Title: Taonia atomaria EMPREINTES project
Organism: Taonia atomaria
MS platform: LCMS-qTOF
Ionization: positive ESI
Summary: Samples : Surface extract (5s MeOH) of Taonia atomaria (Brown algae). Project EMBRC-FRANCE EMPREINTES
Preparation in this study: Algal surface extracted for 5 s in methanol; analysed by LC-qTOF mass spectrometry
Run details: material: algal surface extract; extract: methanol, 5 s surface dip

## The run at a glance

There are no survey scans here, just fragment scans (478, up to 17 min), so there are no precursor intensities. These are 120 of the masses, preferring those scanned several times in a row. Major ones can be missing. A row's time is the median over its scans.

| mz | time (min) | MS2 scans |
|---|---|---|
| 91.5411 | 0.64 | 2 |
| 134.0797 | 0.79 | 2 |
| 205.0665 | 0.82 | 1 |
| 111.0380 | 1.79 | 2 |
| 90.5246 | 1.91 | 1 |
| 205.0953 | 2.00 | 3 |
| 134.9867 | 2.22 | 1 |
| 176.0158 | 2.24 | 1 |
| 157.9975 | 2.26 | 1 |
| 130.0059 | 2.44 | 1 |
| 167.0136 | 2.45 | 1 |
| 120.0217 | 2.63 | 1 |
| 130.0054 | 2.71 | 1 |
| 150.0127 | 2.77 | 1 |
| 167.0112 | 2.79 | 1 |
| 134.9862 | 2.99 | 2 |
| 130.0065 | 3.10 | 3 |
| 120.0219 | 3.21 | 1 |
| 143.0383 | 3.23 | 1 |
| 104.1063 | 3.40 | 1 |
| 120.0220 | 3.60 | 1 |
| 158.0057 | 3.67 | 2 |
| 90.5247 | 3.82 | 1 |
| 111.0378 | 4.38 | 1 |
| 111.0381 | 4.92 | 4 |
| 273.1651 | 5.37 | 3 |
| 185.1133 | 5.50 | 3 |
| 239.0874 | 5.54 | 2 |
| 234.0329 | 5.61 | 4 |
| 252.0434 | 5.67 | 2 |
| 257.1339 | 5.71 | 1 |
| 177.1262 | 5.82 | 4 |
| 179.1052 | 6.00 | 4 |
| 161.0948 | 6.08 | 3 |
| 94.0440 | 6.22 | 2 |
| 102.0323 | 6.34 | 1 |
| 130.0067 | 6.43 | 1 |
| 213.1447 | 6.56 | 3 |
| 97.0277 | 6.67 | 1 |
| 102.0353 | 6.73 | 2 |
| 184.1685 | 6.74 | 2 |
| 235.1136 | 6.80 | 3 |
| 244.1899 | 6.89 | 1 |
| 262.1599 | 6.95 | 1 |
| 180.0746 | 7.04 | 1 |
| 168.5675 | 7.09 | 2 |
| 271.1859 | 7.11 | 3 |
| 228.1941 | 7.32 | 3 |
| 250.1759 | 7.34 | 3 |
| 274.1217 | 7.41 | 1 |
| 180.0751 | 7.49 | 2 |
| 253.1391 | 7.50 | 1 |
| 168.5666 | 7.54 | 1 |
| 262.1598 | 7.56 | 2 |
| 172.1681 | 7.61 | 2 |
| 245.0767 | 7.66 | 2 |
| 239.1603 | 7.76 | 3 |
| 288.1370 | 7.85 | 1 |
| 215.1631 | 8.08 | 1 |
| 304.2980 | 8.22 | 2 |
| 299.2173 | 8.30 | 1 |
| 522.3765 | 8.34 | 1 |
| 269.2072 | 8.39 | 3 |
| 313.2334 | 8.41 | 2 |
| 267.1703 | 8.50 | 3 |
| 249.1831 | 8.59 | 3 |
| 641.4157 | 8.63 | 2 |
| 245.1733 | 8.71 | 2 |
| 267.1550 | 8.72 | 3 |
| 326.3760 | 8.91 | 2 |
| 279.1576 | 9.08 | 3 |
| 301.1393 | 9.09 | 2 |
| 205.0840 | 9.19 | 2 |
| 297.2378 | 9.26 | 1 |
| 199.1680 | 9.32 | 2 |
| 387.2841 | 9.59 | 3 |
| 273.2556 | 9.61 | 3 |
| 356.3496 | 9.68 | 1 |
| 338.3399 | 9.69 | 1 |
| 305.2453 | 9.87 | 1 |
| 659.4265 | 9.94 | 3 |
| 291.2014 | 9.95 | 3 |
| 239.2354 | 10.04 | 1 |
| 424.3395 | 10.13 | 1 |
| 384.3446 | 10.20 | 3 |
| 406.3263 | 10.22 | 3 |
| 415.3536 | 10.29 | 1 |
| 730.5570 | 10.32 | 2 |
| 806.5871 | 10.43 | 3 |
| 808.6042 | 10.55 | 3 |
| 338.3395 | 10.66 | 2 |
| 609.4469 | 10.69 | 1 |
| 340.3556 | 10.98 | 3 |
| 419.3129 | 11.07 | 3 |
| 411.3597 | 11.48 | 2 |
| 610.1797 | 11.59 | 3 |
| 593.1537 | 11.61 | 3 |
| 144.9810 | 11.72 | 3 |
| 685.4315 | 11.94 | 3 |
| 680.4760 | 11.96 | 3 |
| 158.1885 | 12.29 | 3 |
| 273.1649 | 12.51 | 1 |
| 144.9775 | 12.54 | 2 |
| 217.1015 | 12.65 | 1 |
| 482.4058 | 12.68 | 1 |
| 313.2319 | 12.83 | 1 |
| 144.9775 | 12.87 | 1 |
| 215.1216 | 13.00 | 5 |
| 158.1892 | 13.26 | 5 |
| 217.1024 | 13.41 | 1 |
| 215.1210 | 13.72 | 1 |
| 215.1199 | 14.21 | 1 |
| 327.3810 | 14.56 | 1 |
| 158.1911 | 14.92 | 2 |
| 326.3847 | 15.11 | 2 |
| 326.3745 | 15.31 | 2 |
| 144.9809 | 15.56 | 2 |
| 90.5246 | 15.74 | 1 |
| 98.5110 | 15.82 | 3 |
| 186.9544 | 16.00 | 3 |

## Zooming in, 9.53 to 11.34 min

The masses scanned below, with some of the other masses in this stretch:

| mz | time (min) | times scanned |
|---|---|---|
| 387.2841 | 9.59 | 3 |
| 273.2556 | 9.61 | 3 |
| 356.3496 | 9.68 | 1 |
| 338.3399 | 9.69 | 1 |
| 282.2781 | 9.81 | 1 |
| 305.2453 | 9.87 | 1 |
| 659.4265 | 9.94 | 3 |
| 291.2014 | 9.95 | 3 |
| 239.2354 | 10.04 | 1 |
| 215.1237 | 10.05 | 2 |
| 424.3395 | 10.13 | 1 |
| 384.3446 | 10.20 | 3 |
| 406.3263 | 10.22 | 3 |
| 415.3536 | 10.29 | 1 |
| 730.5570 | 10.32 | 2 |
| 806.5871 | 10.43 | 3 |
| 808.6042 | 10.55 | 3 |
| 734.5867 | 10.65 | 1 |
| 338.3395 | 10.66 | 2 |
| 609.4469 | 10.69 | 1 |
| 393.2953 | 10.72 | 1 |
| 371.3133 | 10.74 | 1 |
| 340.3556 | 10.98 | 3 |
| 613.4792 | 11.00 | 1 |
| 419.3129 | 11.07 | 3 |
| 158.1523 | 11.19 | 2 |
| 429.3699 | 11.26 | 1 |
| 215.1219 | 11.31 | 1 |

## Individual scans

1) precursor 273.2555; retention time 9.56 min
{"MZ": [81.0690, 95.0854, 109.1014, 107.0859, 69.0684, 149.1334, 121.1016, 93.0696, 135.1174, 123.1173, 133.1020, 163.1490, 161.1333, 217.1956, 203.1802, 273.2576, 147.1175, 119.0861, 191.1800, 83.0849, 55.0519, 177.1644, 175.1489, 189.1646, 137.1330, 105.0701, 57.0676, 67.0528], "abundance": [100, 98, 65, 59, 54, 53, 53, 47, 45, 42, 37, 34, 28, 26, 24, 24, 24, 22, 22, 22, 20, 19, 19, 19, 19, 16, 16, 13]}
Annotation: Ion formula C20H33+; adduct and structure open. Confidence 1.00.
Annotated peaks:
- m/z 81.0690 C6H9+
- m/z 83.0849 C6H11+
- m/z 93.0696 C7H9+
- m/z 95.0854 C7H11+
- m/z 105.0701 C8H9+
- m/z 107.0859 C8H11+
- m/z 109.1014 C8H13+
- m/z 119.0861 C9H11+
- m/z 121.1016 C9H13+
- m/z 123.1173 C9H15+
- m/z 133.1020 C10H13+
- m/z 135.1174 C10H15+
- m/z 137.1330 C10H17+
- m/z 147.1175 C11H15+
- m/z 149.1334 C11H17+
- m/z 161.1333 C12H17+
- m/z 163.1490 C12H19+
- m/z 175.1489 C13H19+ (C7H14 lost)
- m/z 177.1644 C13H21+ (C7H12 lost)
- m/z 189.1646 C14H21+ (C6H12 lost)
- m/z 191.1800 C14H23+ (C6H10 lost)
- m/z 203.1802 C15H23+ (C5H10 lost)
- m/z 217.1956 C16H25+ (C4H8 lost)
- m/z 273.2576 precursor

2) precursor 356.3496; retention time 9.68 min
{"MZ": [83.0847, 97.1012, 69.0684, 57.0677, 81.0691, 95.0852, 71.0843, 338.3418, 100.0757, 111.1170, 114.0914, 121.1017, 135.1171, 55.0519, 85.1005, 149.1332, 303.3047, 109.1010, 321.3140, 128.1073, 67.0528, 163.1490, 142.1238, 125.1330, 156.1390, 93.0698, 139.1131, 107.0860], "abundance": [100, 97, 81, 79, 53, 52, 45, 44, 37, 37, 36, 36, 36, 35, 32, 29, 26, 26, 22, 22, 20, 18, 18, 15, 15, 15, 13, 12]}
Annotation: Ion C22H46NO2+, likely [M+H]+ of C22H45NO2; structure open. Confidence 0.91. Likely class: Fatty Acyls.
Annotated peaks:
- m/z 81.0691 C6H9+
- m/z 83.0847 C6H11+
- m/z 85.1005 C6H13+
- m/z 93.0698 C7H9+
- m/z 95.0852 C7H11+
- m/z 97.1012 C7H13+
- m/z 100.0757 C5H10NO+
- m/z 107.0860 C8H11+
- m/z 109.1010 C8H13+
- m/z 111.1170 C8H15+
- m/z 114.0914 C6H12NO+
- m/z 121.1017 C9H13+
- m/z 125.1330 C9H17+
- m/z 128.1073 C7H14NO+
- m/z 135.1171 C10H15+
- m/z 139.1131 C9H15O+
- m/z 142.1238 C8H16NO+
- m/z 149.1332 C11H17+
- m/z 156.1390 C9H18NO+
- m/z 163.1490 C12H19+
- m/z 303.3047 C22H39+ (2 H2O + NH3 lost)
- m/z 321.3140 C22H41O+ (H2O + NH3 lost)
- m/z 338.3418 C22H44NO+ (H2O lost)

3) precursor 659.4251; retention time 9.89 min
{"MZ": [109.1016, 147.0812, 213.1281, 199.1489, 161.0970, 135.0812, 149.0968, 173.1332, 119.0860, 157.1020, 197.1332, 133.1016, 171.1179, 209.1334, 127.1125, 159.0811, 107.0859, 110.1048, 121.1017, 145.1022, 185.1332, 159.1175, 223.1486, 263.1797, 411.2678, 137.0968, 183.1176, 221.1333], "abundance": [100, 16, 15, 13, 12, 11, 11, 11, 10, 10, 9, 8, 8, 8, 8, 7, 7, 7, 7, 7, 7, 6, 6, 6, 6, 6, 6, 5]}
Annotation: Neutral formula C42H58O6 ([M+H]+); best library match Fucoxanthin, SMILES CC(=O)OC1CC(C)(C)C(=C=CC(C)=CC=CC(C)=CC=CC=C(C)C=CC=C(C)C(=O)CC23OC2(C)CC(O)CC3(C)C)C(C)(O)C1. Class: Lipids and lipid-like molecules / Prenol lipids.
Annotated peaks:
- m/z 107.0859 C8H11+
- m/z 109.1016 C8H13+
- m/z 119.0860 C9H11+
- m/z 121.1017 C9H13+
- m/z 127.1125 C8H15O+
- m/z 133.1016 C10H13+
- m/z 135.0812 C9H11O+
- m/z 137.0968 C9H13O+
- m/z 145.1022 C11H13+
- m/z 147.0812 C10H11O+
- m/z 149.0968 C10H13O+
- m/z 157.1020 C12H13+
- m/z 159.0811 C11H11O+
- m/z 159.1175 C12H15+
- m/z 161.0970 C11H13O+
- m/z 171.1179 C13H15+
- m/z 173.1332 C13H17+
- m/z 183.1176 C14H15+
- m/z 185.1332 C14H17+
- m/z 197.1332 C15H17+
- m/z 199.1489 C15H19+
- m/z 209.1334 C16H17+
- m/z 213.1281 C15H17O+
- m/z 221.1333 C17H17+
- m/z 223.1486 C17H19+
- m/z 263.1797 C20H23+
- m/z 411.2678 C30H35O+

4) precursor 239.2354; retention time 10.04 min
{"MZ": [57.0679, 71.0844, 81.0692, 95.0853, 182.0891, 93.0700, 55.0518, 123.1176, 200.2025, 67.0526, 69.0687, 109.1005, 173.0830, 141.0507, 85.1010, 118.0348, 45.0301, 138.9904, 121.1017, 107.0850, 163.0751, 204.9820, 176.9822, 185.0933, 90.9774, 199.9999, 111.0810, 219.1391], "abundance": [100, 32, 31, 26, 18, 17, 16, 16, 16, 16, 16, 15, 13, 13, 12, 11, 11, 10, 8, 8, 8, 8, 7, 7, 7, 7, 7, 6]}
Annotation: Ion formula C16H31O+; adduct and structure open. Much of the strong signal is not assigned to this ion.

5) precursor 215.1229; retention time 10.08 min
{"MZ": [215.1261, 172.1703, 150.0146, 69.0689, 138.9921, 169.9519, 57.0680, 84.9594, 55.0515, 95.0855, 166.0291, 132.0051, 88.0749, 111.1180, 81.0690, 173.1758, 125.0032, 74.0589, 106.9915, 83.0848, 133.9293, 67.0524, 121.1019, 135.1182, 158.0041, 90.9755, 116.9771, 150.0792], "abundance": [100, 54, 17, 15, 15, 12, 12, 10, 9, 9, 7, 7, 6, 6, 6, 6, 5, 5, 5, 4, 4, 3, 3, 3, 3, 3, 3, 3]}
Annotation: Best ion formula, uncertain: C9H20NaO4+.

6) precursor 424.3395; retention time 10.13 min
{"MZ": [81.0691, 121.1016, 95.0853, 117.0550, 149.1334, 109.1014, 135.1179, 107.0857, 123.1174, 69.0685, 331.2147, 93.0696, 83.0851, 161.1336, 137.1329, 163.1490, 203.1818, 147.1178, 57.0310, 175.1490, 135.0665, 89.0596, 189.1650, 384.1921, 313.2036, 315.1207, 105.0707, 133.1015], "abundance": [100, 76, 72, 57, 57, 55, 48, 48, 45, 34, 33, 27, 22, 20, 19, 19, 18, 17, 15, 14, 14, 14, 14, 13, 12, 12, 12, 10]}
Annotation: Ion C25H46NO4+, likely [M+NH4]+ of C25H42O4; structure open. Confidence 0.95. Likely class: Prenol lipids.
Annotated peaks:
- m/z 81.0691 C6H9+
- m/z 83.0851 C6H11+
- m/z 93.0696 C7H9+
- m/z 95.0853 C7H11+
- m/z 105.0707 C8H9+
- m/z 107.0857 C8H11+
- m/z 109.1014 C8H13+
- m/z 117.0550 C5H9O3+
- m/z 121.1016 C9H13+
- m/z 123.1174 C9H15+
- m/z 133.1015 C10H13+
- m/z 135.0665 C5H11O4+
- m/z 135.1179 C10H15+
- m/z 137.1329 C10H17+
- m/z 147.1178 C11H15+
- m/z 149.1334 C11H17+
- m/z 161.1336 C12H17+
- m/z 163.1490 C12H19+
- m/z 175.1490 C13H19+
- m/z 189.1650 C14H21+

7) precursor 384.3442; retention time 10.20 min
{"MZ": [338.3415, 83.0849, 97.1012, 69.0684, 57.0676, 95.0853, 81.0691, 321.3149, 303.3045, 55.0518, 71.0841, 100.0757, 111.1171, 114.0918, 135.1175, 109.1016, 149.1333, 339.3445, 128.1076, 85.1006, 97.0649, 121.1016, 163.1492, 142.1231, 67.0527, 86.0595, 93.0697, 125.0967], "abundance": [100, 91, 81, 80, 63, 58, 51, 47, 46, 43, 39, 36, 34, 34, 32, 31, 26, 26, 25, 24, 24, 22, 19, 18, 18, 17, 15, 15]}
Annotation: Ion C23H46NO3+, likely [M+H]+ of C23H45NO3; structure open. Confidence 0.98.
Annotated peaks:
- m/z 81.0691 C6H9+
- m/z 83.0849 C6H11+
- m/z 85.1006 C6H13+
- m/z 86.0595 C4H8NO+
- m/z 93.0697 C7H9+
- m/z 95.0853 C7H11+
- m/z 97.0649 C6H9O+
- m/z 97.1012 C7H13+
- m/z 100.0757 C5H10NO+
- m/z 109.1016 C8H13+
- m/z 111.1171 C8H15+
- m/z 114.0918 C6H12NO+
- m/z 121.1016 C9H13+
- m/z 125.0967 C8H13O+
- m/z 128.1076 C7H14NO+
- m/z 135.1175 C10H15+
- m/z 142.1231 C8H16NO+
- m/z 149.1333 C11H17+
- m/z 163.1492 C12H19+
- m/z 303.3045 C22H39+
- m/z 321.3149 C22H41O+ (CH5NO2 lost)
- m/z 338.3415 C22H44NO+ (CH2O2 lost)

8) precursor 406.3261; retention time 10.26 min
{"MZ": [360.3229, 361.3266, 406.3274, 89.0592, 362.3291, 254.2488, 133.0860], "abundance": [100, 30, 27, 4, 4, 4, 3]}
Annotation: Appears at about the same time as scan 7, and together they fit one molecule, C23H45NO3, as [M+H]+ there and [M+Na]+ here. The ion is then C23H45NNaO3+.
Annotated peaks:
- m/z 360.3229 C22H43NNaO+ (CH2O2 lost)
- m/z 406.3274 precursor

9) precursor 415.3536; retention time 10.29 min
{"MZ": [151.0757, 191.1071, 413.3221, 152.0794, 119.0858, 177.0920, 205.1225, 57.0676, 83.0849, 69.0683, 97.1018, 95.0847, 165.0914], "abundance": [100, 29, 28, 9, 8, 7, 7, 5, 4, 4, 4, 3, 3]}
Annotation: Best ion formula, uncertain: C28H47O2+. Confidence 0.87.
Annotated peaks:
- m/z 83.0849 C6H11+
- m/z 119.0858 C9H11+
- m/z 151.0757 C9H11O2+
- m/z 177.0920 C11H13O2+
- m/z 191.1071 C12H15O2+
- m/z 205.1225 C13H17O2+
Ranked candidates for C28H46O2 [M+H]+:
- CC(C)=CCCC(C)CCCC(C)CCCC1(C)CCc2cc(O)c(C)c(C)c2O1, p=0.28
- CC(C)=CCCC(C)CCCC(C)CCCC1(C)CCc2c(C)c(O)cc(C)c2O1, p=0.13
- other, p=0.59

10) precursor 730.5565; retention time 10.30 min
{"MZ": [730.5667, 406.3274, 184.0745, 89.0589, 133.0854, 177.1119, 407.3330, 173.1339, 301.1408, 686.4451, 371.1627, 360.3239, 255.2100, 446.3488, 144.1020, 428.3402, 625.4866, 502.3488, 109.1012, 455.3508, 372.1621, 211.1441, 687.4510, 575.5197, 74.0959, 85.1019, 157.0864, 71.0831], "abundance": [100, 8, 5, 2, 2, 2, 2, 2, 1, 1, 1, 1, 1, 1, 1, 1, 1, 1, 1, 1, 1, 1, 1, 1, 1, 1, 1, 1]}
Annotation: Low-mass fragments fit 109.1012 C8H13+, 89.0589 C4H9O2+, 85.1019 C6H13+, 74.0959 C4H12N+. Commonly read as 89.0589 (polyethylene glycol unit), though other structures fit.

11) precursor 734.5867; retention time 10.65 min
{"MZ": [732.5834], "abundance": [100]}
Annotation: Formula candidates: C44H80NO7+ 0.30.

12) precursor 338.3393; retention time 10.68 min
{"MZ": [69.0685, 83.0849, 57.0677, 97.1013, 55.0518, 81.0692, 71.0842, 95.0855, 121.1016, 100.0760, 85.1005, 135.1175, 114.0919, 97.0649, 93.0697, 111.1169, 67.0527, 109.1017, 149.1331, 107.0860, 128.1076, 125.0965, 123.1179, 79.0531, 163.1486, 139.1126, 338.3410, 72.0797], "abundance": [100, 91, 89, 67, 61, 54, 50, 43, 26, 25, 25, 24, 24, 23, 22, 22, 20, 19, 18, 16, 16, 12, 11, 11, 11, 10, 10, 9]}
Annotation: Ion formula C22H44NO+; adduct and structure open. Confidence 1.00.
Annotated peaks:
- m/z 72.0797 C4H10N+
- m/z 79.0531 C6H7+
- m/z 81.0692 C6H9+
- m/z 83.0849 C6H11+
- m/z 85.1005 C6H13+
- m/z 93.0697 C7H9+
- m/z 95.0855 C7H11+
- m/z 97.0649 C6H9O+
- m/z 97.1013 C7H13+
- m/z 100.0760 C5H10NO+
- m/z 107.0860 C8H11+
- m/z 109.1017 C8H13+
- m/z 111.1169 C8H15+
- m/z 114.0919 C6H12NO+
- m/z 121.1016 C9H13+
- m/z 123.1179 C9H15+
- m/z 125.0965 C8H13O+
- m/z 128.1076 C7H14NO+
- m/z 135.1175 C10H15+
- m/z 139.1126 C9H15O+
- m/z 149.1331 C11H17+
- m/z 163.1486 C12H19+
- m/z 338.3410 precursor

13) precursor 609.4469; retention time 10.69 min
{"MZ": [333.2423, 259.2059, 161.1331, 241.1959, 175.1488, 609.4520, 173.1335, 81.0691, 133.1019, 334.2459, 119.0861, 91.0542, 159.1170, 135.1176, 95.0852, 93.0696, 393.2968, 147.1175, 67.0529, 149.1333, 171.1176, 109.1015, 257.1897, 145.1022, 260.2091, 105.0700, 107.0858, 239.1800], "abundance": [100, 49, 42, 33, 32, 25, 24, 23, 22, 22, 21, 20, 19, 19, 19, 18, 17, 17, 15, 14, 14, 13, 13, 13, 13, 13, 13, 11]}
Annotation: Best ion formula, uncertain: C39H61O5+.
Annotated peaks:
- m/z 81.0691 C6H9+
- m/z 91.0542 C7H7+
- m/z 93.0696 C7H9+
- m/z 95.0852 C7H11+
- m/z 105.0700 C8H9+
- m/z 107.0858 C8H11+
- m/z 109.1015 C8H13+
- m/z 119.0861 C9H11+
- m/z 133.1019 C10H13+
- m/z 135.1176 C10H15+
- m/z 145.1022 C11H13+
- m/z 147.1175 C11H15+
- m/z 149.1333 C11H17+
- m/z 159.1170 C12H15+
- m/z 161.1331 C12H17+
- m/z 171.1176 C13H15+
- m/z 173.1335 C13H17+
- m/z 175.1488 C13H19+
- m/z 239.1800 C18H23+
- m/z 241.1959 C18H25+
- m/z 257.1897 C18H25O+
- m/z 259.2059 C18H27O+
- m/z 333.2423 C21H33O3+
- m/z 609.4520 precursor

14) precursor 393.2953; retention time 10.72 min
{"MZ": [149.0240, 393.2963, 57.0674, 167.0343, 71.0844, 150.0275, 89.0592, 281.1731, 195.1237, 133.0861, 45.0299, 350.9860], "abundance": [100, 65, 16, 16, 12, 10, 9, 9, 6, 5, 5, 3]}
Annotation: Ion C22H42NaO4+, likely [M+Na]+ of C22H42O4; structure open.

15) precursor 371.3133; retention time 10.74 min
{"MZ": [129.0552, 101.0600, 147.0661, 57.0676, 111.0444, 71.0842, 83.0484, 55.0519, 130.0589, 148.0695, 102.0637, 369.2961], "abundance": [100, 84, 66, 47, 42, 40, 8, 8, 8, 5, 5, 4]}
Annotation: Elutes with scan 14, and the two masses fit one molecule, C22H42O4, as [M+Na]+ there and [M+H]+ here. [M+H]+ of Di(2-ethylhexyl) adipate (C22H42O4); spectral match. O(CC(CC)CCCC)C(=O)CCCCC(=O)OCC(CC)CCCC.
Annotated peaks:
- m/z 83.0484 C5H7O+
- m/z 101.0600 C5H9O2+
- m/z 111.0444 C6H7O2+
- m/z 129.0552 C6H9O3+
- m/z 147.0661 C6H11O4+

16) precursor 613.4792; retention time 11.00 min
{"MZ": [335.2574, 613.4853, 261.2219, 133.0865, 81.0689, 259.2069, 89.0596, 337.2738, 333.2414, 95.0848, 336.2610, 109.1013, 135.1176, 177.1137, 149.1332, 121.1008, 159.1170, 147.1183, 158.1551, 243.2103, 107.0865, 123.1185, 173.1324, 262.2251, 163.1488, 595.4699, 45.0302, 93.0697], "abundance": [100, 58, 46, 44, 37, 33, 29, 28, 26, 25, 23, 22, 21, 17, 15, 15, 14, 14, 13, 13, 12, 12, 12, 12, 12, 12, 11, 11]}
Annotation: Ion C39H65O5+, likely [M+H]+ of C39H64O5; structure open. Confidence 0.99. Likely class: Glycerolipids.
Annotated peaks:
- m/z 81.0689 C6H9+
- m/z 93.0697 C7H9+
- m/z 95.0848 C7H11+
- m/z 107.0865 C8H11+
- m/z 109.1013 C8H13+
- m/z 121.1008 C9H13+
- m/z 135.1176 C10H15+
- m/z 149.1332 C11H17+
- m/z 159.1170 C12H15+
- m/z 163.1488 C12H19+
- m/z 173.1324 C13H17+
- m/z 243.2103 C18H27+
- m/z 259.2069 C18H27O+
- m/z 261.2219 C18H29O+
- m/z 333.2414 C21H33O3+
- m/z 335.2574 C21H35O3+
- m/z 337.2738 C21H37O3+
- m/z 595.4699 C39H63O4+ (H2O lost)
- m/z 613.4853 precursor

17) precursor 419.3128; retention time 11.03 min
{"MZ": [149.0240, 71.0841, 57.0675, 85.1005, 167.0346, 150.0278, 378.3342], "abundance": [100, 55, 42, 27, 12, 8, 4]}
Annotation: C26H42O4, seen as [M+H]+. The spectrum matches Diisononyl phthalate, C(CCCCCC(C)C)OC(=O)c1ccccc1C(=O)OCCCCCCC(C)C (MSI level 2). Isomers are not excluded. Belongs to Benzene and substituted derivatives.
Annotated peaks:
- m/z 85.1005 C6H13+
- m/z 149.0240 C8H5O3+

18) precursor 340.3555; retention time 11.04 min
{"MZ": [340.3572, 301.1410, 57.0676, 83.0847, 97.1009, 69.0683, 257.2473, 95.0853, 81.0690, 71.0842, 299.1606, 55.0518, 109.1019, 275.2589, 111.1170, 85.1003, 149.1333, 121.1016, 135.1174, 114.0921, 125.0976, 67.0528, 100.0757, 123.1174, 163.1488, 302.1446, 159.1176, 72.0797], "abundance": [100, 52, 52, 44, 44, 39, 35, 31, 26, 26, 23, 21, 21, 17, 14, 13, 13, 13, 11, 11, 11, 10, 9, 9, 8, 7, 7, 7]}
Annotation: Best ion formula, uncertain: C22H46NO+. This scan alone may not settle the call.

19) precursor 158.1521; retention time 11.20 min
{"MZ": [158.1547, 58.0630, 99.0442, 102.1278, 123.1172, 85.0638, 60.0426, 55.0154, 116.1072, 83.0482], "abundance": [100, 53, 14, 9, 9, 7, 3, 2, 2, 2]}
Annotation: Ion formula C9H20NO+; adduct and structure open. This scan alone may not settle the call.

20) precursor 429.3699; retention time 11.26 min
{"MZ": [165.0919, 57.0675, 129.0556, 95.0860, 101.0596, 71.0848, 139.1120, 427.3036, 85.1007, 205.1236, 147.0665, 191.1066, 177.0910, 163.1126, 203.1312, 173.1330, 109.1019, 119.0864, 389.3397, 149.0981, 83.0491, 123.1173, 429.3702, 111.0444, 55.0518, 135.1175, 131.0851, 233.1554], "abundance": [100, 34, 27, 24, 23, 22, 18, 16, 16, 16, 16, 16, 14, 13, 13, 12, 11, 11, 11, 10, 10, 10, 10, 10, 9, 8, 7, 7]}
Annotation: Best ion formula, uncertain: C29H49O2+. Confidence 0.55.
Annotated peaks:
- m/z 71.0848 C5H11+
- m/z 83.0491 C5H7O+
- m/z 85.1007 C6H13+
- m/z 95.0860 C7H11+
- m/z 101.0596 C5H9O2+
- m/z 109.1019 C8H13+
- m/z 111.0444 C6H7O2+
- m/z 119.0864 C9H11+
- m/z 123.1173 C9H15+
- m/z 131.0851 C10H11+
- m/z 135.1175 C10H15+
- m/z 139.1120 C9H15O+
- m/z 163.1126 C11H15O+
- m/z 165.0919 C10H13O2+
- m/z 173.1330 C13H17+
- m/z 177.0910 C11H13O2+
- m/z 191.1066 C12H15O2+
- m/z 205.1236 C13H17O2+
- m/z 233.1554 C15H21O2+
- m/z 389.3397 C26H45O2+ (C3H4 lost)
- m/z 429.3702 precursor
Ranked candidates for C29H48O2 [M+H]+:
- CC(=CCCC1(C)CCc2c(C)c(O)c(C)c(C)c2O1)CCCC(C)CCCC(C)C, p=0.29
- C=C(C)C(CCC(C)CCCC(C)C)CCC1(C)CCc2c(C)c(O)c(C)c(C)c2O1, p=0.06
- other, p=0.65

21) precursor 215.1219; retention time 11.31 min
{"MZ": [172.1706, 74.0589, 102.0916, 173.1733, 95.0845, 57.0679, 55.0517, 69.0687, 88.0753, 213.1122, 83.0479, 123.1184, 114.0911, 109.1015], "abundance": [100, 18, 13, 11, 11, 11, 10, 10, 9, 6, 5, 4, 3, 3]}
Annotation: Low-mass fragments fit 88.0753 C4H10NO+, 74.0589 C3H8NO+, 69.0687 C5H9+.

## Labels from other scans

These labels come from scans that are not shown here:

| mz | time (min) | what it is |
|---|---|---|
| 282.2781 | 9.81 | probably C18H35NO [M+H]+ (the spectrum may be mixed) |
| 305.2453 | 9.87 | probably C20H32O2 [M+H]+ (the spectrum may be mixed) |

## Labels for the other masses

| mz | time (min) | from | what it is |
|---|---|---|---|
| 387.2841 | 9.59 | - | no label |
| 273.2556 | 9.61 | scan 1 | C20H33+ |
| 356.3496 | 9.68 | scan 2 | probably C22H45NO2 [M+H]+ |
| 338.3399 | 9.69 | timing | probably [M+H-H2O]+ of the molecule that gives 356.3496 (C22H45NO2) |
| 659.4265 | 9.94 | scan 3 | putatively Fucoxanthin, C42H58O6 [M+H]+ |
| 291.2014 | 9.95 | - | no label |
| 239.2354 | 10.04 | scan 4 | probably C16H31O+ (the spectrum may be mixed) |
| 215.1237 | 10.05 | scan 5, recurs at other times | tentatively C9H20NaO4+ (perhaps background, or a peak's tail) |
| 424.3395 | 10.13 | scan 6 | probably C25H42O4 [M+NH4]+ |
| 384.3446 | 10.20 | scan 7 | probably C23H45NO3 [M+H]+ |
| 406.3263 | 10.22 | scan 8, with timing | probably [M+Na]+ of the molecule that gives 384.3446 (C23H45NO3) |
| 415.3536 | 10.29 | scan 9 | tentatively C28H47O2+ |
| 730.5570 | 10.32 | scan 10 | no label |
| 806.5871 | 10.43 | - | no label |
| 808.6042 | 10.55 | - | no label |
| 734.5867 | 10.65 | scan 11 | no label |
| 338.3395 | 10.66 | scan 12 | C22H44NO+ |
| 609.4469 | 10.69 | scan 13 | tentatively C39H61O5+ |
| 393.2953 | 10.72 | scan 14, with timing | probably [M+Na]+ of the molecule that gives 371.3133 (putatively Di(2-ethylhexyl) adipate), usually a lab contaminant |
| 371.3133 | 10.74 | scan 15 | putatively Di(2-ethylhexyl) adipate, C22H42O4 [M+H]+, usually a lab contaminant |
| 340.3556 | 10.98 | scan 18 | tentatively C22H46NO+ |
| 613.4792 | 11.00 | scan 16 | probably C39H64O5 [M+H]+ |
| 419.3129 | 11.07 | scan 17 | putatively Diisononyl phthalate or an isomer, C26H42O4 [M+H]+, usually a lab contaminant |
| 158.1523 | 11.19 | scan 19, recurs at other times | probably C9H20NO+ (perhaps background, or a peak's tail) |
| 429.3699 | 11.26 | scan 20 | tentatively C29H49O2+ |
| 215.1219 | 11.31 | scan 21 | no label |

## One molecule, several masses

- At 9.68 min, 2 masses probably come from one molecule, C22H45NO2: 356.3496 [M+H]+ and 338.3399 [M+H-H2O]+.
- At 10.20 min, 2 masses probably come from one molecule, C23H45NO3: 384.3446 [M+H]+ and 406.3263 [M+Na]+.
- At 10.74 min, 2 masses probably come from one molecule, putatively Di(2-ethylhexyl) adipate (C22H42O4), usually a lab contaminant: 371.3133 [M+H]+ and 393.2953 [M+Na]+.